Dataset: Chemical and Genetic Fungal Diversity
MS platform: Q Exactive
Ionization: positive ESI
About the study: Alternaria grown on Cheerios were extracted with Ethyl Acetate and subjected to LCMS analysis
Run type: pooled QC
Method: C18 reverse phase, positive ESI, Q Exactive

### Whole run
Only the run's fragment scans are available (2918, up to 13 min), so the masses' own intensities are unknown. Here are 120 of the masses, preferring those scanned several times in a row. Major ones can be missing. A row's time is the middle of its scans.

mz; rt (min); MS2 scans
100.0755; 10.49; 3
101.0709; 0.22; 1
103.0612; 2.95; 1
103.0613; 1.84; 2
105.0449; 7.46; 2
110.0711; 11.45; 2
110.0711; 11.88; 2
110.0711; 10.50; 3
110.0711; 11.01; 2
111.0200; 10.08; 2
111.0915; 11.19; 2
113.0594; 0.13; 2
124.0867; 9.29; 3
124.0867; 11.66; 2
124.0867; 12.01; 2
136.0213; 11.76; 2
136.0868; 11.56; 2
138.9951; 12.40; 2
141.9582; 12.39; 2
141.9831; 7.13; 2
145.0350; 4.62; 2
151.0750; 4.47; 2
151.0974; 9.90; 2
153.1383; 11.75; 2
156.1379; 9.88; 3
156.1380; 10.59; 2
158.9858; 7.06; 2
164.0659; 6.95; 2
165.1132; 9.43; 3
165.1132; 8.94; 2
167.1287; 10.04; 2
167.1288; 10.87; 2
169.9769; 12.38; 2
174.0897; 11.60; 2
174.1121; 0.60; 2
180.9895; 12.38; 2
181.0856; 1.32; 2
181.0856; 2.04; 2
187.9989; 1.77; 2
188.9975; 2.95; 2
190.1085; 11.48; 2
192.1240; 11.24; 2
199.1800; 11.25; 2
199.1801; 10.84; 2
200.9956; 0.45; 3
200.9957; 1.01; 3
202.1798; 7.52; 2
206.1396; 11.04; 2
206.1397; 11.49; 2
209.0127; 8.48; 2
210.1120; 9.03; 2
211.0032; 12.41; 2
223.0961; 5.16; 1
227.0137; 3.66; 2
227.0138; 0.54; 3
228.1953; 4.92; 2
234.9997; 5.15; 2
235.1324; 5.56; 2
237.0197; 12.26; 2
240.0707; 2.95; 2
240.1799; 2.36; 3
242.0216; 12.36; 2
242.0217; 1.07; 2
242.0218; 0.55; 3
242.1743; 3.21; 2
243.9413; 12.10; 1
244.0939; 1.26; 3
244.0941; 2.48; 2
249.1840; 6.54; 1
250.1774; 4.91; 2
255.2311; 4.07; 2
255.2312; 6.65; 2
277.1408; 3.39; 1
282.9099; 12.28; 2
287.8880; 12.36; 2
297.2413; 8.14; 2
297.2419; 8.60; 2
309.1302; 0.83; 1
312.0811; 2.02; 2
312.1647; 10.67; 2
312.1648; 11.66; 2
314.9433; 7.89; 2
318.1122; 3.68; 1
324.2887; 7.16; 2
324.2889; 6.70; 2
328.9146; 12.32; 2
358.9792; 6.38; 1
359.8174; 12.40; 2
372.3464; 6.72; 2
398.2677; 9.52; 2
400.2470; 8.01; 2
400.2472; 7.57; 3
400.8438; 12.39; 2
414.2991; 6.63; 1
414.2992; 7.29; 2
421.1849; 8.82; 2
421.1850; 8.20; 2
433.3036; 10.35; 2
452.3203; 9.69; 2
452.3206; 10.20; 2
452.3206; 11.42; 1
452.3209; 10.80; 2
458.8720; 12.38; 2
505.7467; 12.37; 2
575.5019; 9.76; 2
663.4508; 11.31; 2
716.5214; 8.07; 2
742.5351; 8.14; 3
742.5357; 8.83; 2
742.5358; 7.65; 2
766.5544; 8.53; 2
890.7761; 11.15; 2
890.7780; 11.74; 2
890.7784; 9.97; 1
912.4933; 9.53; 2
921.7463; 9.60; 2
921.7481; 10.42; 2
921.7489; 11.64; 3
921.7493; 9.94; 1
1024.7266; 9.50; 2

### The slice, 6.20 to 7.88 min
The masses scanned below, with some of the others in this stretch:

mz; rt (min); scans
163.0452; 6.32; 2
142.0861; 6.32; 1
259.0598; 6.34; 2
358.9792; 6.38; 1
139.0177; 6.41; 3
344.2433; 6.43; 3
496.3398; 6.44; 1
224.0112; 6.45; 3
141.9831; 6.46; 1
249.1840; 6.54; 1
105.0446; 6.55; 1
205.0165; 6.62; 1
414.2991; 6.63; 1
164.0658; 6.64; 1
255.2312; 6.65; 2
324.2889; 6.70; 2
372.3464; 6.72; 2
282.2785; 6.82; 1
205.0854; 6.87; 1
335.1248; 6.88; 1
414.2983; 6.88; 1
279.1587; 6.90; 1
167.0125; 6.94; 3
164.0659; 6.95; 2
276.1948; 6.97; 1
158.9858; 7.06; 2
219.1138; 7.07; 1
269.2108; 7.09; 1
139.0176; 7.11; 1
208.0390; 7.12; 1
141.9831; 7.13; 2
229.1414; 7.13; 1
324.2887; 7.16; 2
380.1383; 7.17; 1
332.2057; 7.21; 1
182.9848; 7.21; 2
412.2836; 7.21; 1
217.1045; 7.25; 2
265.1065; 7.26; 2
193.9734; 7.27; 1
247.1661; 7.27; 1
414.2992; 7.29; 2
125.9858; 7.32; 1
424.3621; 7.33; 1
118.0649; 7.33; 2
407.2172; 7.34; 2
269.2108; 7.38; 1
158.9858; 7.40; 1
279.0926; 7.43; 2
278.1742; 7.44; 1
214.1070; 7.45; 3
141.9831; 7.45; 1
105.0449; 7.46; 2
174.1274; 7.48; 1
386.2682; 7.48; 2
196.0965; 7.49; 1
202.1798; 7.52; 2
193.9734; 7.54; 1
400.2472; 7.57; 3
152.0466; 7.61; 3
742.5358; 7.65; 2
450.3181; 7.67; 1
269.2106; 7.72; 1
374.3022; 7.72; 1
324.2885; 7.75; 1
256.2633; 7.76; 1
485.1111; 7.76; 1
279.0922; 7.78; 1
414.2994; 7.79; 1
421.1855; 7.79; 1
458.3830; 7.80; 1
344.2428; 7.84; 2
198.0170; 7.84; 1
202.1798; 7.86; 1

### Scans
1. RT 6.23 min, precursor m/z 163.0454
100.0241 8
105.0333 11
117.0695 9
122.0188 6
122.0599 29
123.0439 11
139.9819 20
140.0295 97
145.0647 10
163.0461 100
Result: By mass alone: 117.0695 C9H9+.

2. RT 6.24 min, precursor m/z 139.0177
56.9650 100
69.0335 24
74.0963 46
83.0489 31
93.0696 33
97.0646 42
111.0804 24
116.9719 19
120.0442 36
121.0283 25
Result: Likely calcium adduct ion: CaC4H7N2O+. This scan alone may not settle the call. (p = 0.77)

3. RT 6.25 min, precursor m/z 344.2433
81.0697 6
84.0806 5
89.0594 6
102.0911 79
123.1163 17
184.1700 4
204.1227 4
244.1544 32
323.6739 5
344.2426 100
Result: Ion C18H34NO5+, likely [M+H]+ of C18H33NO5; structure open. (p = 0.85). Likely class: Fatty Acyls. This scan alone may not settle the call.
Fragment ions: 344.2426 C18H34NO5+ (precursor) | 244.1544 C12H22NO4+ (loss of C6H12O) | 204.1227 C9H18NO4+ (loss of C9H16O) | 184.1700 C11H22NO+ (loss of C7H12O4) | 123.1163 C9H15+ | 102.0911 C5H12NO+ | 84.0806 C5H10N+ | 81.0697 C6H9+

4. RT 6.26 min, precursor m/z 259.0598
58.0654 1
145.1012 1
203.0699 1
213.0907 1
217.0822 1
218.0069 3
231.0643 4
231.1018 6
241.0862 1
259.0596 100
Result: Tentative composition C14H11O5+.

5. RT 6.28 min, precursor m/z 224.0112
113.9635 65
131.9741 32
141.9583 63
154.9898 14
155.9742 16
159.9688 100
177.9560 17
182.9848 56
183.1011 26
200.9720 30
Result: Likely iron adduct ion: FeC7H10N3O2+. (p = 0.90)

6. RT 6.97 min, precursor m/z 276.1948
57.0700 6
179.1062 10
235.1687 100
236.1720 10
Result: Tentative composition C17H26NO2+. (p = 0.84).
Fragment ions: 235.1687 C15H23O2+ (loss of C2H3N) | 179.1062 C11H15O2+ (loss of C6H11N) | 57.0700 C4H9+

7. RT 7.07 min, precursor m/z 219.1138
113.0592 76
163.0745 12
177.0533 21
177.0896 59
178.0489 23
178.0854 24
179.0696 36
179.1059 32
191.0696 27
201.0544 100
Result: By mass alone: 113.0592 C6H9O2+.

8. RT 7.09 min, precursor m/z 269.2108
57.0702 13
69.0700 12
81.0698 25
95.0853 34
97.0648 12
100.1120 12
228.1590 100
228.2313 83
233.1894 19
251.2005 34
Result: Tentative composition C16H29O3+. Much of the strong signal is not assigned to this ion.

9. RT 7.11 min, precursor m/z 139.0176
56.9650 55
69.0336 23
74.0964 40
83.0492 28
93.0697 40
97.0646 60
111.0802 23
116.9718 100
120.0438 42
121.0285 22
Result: Unknown.

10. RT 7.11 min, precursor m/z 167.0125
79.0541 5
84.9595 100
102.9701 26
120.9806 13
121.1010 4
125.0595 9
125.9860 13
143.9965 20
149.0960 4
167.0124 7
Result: Reads as inorganic or metal-containing ion. (p = 0.80)

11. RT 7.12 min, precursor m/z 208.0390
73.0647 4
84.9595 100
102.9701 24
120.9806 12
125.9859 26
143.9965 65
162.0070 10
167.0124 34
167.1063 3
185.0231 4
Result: Likely calcium adduct ion: CaC7H10N3O2+. This scan alone may not settle the call. (p = 0.79)

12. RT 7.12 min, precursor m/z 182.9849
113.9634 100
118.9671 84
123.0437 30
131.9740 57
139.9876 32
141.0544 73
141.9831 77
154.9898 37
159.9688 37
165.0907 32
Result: Reads as inorganic or metal-containing ion. This scan alone may not settle the call. (p = 0.78)

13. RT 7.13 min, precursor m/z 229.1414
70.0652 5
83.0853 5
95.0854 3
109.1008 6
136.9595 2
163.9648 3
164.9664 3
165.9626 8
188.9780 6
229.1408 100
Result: By mass alone: 109.1008 C8H13+, 95.0854 C7H11+, 83.0853 C6H11+, 70.0652 C4H8N+.

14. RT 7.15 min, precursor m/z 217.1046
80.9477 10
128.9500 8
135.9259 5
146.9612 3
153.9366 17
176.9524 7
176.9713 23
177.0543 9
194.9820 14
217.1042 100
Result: Unknown.

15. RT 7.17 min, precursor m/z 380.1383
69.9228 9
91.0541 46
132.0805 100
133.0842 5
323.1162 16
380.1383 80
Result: Likely Benzomalvin B, CN1C(=O)c2ccccc2-n2c(nc3ccccc3c2=O)C1=Cc1ccccc1 (C24H17N3O2, [M+H]+). (p = 0.73). Likely class: Pyrimidodiazepines.
Fragment ions: 380.1383 C24H18N3O2+ (precursor) | 323.1162 C22H15N2O+ (loss of C2H3NO) | 132.0805 C9H10N+ | 91.0541 C7H7+ benzyl/tropylium
Ranked candidates for C24H17N3O2 [M+H]+: Benzomalvin B, CN1C(=O)c2ccccc2-n2c(nc3ccccc3c2=O)C1=Cc1ccccc1 0.73 | none of these 0.27

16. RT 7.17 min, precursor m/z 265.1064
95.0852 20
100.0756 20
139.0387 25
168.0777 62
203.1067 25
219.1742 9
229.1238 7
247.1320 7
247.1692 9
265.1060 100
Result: Ion C14H17O5+, likely [M+H]+ of C14H16O5; structure open. (p = 0.73).
Fragment ions: 265.1060 C14H17O5+ (precursor) | 203.1067 C13H15O2+ (loss of CH2O3) | 168.0777 C9H12O3+• | 139.0387 C7H7O3+ (loss of C7H10O2) | 95.0852 C7H11+ (loss of C7H6O5)
Ranked candidates for C14H16O5 [M+H]+: COc1cc(C(C)C2OC(=O)C=C2C)oc(=O)c1C 0.27 | Infectopyrone, COc1cc(C(C)=CC(C)=CC(=O)O)oc(=O)c1C 0.04 | none of these 0.69

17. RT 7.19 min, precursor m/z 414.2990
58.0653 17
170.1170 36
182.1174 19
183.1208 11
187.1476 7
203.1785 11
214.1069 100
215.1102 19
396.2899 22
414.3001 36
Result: Ion C26H40NO3+, likely [M+H]+ of C26H39NO3; structure open.

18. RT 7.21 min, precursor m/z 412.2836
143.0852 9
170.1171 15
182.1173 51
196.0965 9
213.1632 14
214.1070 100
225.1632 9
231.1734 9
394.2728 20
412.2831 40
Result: Ion formula C26H38NO3+; adduct and structure open.

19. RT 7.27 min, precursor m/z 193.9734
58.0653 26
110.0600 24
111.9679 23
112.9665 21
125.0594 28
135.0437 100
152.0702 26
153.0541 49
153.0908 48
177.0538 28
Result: No confident match or formula.

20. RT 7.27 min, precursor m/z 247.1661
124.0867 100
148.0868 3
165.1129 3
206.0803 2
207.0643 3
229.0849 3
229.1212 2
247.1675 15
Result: Ion formula C12H19N6+; adduct and structure open. (p = 0.92).
Fragment ions: 247.1675 C12H19N6+ (precursor) | 124.0867 C6H10N3+ (loss of C6H9N3)

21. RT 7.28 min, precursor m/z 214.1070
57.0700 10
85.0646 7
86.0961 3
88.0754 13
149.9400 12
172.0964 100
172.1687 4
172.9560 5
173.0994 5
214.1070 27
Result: Ion C10H16NO4+, likely [M+H]+ of C10H15NO4; structure open. (p = 0.70).
Fragment ions: 214.1070 C10H16NO4+ (precursor) | 172.0964 C8H14NO3+ (loss of C2H2O) | 88.0754 C4H10NO+ (loss of C6H6O3) | 85.0646 C5H9O+ (loss of C5H7NO3) | 57.0700 C4H9+ (loss of C6H7NO4)

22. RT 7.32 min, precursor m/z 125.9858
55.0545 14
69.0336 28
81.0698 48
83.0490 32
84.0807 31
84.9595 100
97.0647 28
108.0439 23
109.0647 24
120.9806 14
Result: No confident match or formula.

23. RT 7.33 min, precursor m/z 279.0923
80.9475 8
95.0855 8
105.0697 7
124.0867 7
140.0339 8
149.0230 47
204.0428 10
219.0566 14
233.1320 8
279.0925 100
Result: By mass alone: 124.0867 C6H10N3+.

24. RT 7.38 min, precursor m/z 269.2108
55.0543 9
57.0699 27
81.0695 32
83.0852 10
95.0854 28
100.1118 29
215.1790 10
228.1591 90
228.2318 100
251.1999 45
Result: Tentative composition C16H29O3+. Much of the strong signal is not assigned to this ion.

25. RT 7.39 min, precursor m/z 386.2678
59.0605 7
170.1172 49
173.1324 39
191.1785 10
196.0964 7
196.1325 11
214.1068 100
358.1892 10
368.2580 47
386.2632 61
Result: Neutral losses: H2O to 368.2580. By mass alone: 173.1324 C13H17+, 170.1172 C9H16NO2+, 59.0605 C2H7N2+.

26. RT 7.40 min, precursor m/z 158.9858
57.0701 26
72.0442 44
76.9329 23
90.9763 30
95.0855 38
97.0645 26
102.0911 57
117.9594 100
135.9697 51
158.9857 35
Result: Unassigned.

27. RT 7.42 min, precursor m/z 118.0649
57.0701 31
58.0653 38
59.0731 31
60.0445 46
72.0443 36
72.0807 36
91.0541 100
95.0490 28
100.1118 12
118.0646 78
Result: Ion formula C8H8N+; adduct and structure open.

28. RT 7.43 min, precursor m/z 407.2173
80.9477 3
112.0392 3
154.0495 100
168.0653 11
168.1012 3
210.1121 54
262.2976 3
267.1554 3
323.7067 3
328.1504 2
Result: By mass alone: 168.0653 C8H10NO3+, 154.0495 C7H8NO3+. Tentative formulas, best first: C21H31N2O6+, score 0.30.

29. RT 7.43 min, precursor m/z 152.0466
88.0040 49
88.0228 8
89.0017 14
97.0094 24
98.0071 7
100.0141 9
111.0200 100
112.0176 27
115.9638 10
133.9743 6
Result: Tentative composition C6H11KNO+. This ion alone may not settle the call. Much of the strong signal is not assigned to this ion.

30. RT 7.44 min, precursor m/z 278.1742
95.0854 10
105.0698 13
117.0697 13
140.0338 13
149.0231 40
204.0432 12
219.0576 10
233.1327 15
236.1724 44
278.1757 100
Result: Ion C16H24NO3+, likely [M+H]+ of C16H23NO3; structure open. (p = 0.80).
Fragment ions: 278.1757 C16H24NO3+ (precursor) | 149.0231 C8H5O3+ (loss of C8H19N) | 140.0338 C6H6NO3+ (loss of C10H18) | 117.0697 C9H9+ (loss of C7H15NO3) | 105.0698 C8H9+ (loss of C8H15NO3) | 95.0854 C7H11+ (loss of C9H13NO3)

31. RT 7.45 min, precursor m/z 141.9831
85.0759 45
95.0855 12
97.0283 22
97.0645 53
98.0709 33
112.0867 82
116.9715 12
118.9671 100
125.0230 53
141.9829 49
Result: Unassigned.

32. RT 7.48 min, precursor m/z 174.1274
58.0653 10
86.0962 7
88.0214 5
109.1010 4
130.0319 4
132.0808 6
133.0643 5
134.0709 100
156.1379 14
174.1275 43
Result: Ion formula C12H16N+; adduct and structure open. Much of the strong signal is not assigned to this ion.

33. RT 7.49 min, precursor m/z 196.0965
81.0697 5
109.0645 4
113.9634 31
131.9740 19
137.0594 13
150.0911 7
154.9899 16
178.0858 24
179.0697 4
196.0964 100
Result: Ion C10H14NO3+, likely [M+H]+ of C10H13NO3; structure open. (p = 0.80).
Fragment ions: 196.0964 C10H14NO3+ (precursor) | 179.0697 C10H11O3+ (loss of NH3) | 178.0858 C10H12NO2+ (loss of H2O) | 150.0911 C9H12NO+ (loss of CH2O2) | 137.0594 C8H9O2+ (loss of C2H5NO) | 109.0645 C7H9O+ (loss of C3H5NO2) | 81.0697 C6H9+ (loss of C4H5NO3)

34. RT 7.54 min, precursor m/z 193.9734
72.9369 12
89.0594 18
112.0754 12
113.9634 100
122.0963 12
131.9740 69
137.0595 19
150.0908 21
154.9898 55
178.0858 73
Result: Unassigned.

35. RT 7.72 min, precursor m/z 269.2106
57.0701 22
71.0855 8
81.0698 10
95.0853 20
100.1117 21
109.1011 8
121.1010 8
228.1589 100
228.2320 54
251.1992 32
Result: Tentative composition C16H29O3+. Much of the strong signal is not assigned to this ion.

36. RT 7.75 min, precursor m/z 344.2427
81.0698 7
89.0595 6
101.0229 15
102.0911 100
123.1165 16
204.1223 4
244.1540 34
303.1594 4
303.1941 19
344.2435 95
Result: Tentative formulas, best first: C18H34NO5+, score 0.79. If right, neutral C18H33NO5, [M+H]+. Under C18H34NO5+: peaks explained: 244.1540 C12H22NO4+, 204.1223 C9H18NO4+, 123.1165 C9H15+, 102.0911 C5H12NO+, 101.0229 C4H5O3+, 81.0698 C6H9+.

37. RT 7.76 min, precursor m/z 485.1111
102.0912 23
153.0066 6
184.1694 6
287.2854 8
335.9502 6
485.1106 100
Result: Ion formula C23H21F3N2NaO3S+; adduct and structure open. This ion alone may not settle the call. (p = 0.93).
Fragment ions: 485.1106 C23H21F3N2NaO3S+ (precursor) | 102.0912 C5H12NO+

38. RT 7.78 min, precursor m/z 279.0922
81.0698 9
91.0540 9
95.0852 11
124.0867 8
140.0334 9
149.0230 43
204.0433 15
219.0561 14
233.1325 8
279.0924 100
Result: By mass alone: 124.0867 C6H10N3+.

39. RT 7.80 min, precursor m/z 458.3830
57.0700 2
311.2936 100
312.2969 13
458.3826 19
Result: Tentative formulas, best first: C26H52NO5+, score 0.86.

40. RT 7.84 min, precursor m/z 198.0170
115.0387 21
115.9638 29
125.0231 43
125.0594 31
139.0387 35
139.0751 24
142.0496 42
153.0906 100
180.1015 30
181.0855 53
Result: By mass alone: 125.0231 C6H5O3+, 115.0387 C5H7O3+.

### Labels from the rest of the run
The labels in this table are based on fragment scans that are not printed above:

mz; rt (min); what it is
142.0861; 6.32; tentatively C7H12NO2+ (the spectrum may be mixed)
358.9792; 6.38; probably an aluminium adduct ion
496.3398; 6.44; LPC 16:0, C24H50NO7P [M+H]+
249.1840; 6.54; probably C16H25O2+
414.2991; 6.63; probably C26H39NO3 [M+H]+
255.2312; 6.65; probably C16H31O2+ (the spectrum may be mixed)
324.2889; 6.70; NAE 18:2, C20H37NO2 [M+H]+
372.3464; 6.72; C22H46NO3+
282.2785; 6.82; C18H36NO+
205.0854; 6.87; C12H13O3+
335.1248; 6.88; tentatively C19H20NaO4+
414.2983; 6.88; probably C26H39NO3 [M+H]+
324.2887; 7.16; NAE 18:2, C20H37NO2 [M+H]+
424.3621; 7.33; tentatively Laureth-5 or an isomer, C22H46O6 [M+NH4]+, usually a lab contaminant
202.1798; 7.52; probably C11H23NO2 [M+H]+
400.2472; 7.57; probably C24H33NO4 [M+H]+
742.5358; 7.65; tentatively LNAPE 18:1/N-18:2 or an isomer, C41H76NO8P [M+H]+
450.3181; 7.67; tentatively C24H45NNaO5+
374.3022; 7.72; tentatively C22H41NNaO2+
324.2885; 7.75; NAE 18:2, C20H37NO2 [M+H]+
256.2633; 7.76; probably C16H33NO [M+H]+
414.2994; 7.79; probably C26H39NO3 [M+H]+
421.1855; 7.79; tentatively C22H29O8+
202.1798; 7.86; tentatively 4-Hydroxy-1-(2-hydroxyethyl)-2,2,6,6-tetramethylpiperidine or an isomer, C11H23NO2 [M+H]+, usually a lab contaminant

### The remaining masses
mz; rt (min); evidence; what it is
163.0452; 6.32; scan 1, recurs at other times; not assigned (perhaps background, or a peak's tail)
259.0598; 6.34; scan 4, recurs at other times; tentatively C14H11O5+ (perhaps background, or a peak's tail)
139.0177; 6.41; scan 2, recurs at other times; probably a calcium adduct ion (perhaps background, or a peak's tail)
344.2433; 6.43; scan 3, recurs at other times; probably C18H33NO5 [M+H]+ (perhaps background, or a peak's tail)
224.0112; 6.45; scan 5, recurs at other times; probably an iron adduct ion (perhaps background, or a peak's tail)
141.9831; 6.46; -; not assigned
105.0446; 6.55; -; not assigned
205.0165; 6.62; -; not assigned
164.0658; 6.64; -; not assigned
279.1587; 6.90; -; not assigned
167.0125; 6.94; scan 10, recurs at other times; probably an inorganic or metal-containing ion (perhaps background, or a peak's tail)
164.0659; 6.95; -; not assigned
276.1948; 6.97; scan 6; tentatively C17H26NO2+
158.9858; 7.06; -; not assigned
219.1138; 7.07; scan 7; not assigned
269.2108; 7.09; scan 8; tentatively C16H29O3+ (the spectrum may be mixed)
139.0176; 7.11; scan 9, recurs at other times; not assigned (perhaps background, or a peak's tail)
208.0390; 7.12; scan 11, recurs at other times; probably a calcium adduct ion (perhaps background, or a peak's tail)
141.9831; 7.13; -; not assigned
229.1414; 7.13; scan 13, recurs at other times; not assigned (perhaps background, or a peak's tail)
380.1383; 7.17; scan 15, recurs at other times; likely Benzomalvin B, C24H17N3O2 [M+H]+ (perhaps background, or a peak's tail)
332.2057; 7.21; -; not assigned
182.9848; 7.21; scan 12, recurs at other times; probably an inorganic or metal-containing ion (perhaps background, or a peak's tail)
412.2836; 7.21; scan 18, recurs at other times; probably C26H38NO3+ (perhaps background, or a peak's tail)
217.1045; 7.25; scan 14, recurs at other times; not assigned (perhaps background, or a peak's tail)
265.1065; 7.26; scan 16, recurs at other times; probably C14H16O5 [M+H]+ (perhaps background, or a peak's tail)
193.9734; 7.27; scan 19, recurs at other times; not assigned (perhaps background, or a peak's tail)
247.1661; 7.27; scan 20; C12H19N6+
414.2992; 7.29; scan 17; probably C26H39NO3 [M+H]+
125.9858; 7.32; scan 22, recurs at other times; not assigned (perhaps background, or a peak's tail)
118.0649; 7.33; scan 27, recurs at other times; probably C8H8N+ (perhaps background, or a peak's tail)
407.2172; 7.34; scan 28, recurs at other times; not assigned (perhaps background, or a peak's tail)
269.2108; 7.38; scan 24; tentatively C16H29O3+ (the spectrum may be mixed)
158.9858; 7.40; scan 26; not assigned
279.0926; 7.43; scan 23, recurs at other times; not assigned (perhaps background, or a peak's tail)
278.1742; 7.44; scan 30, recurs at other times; probably C16H23NO3 [M+H]+ (perhaps background, or a peak's tail)
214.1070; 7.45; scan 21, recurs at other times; probably C10H15NO4 [M+H]+ (perhaps background, or a peak's tail)
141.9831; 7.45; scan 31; not assigned
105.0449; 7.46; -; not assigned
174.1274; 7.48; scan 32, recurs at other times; probably C12H16N+ (the spectrum may be mixed) (perhaps background, or a peak's tail)
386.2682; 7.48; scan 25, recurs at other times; not assigned (perhaps background, or a peak's tail)
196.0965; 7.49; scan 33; probably C10H13NO3 [M+H]+
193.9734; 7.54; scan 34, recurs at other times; not assigned (perhaps background, or a peak's tail)
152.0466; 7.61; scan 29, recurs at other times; tentatively C6H11KNO+ (the spectrum may be mixed) (perhaps background, or a peak's tail)
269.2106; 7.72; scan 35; tentatively C16H29O3+ (the spectrum may be mixed)
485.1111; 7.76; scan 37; probably C23H21F3N2NaO3S+
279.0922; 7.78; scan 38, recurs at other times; not assigned (perhaps background, or a peak's tail)
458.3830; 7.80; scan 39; not assigned
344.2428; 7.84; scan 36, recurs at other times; not assigned (perhaps background, or a peak's tail)
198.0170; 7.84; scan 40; not assigned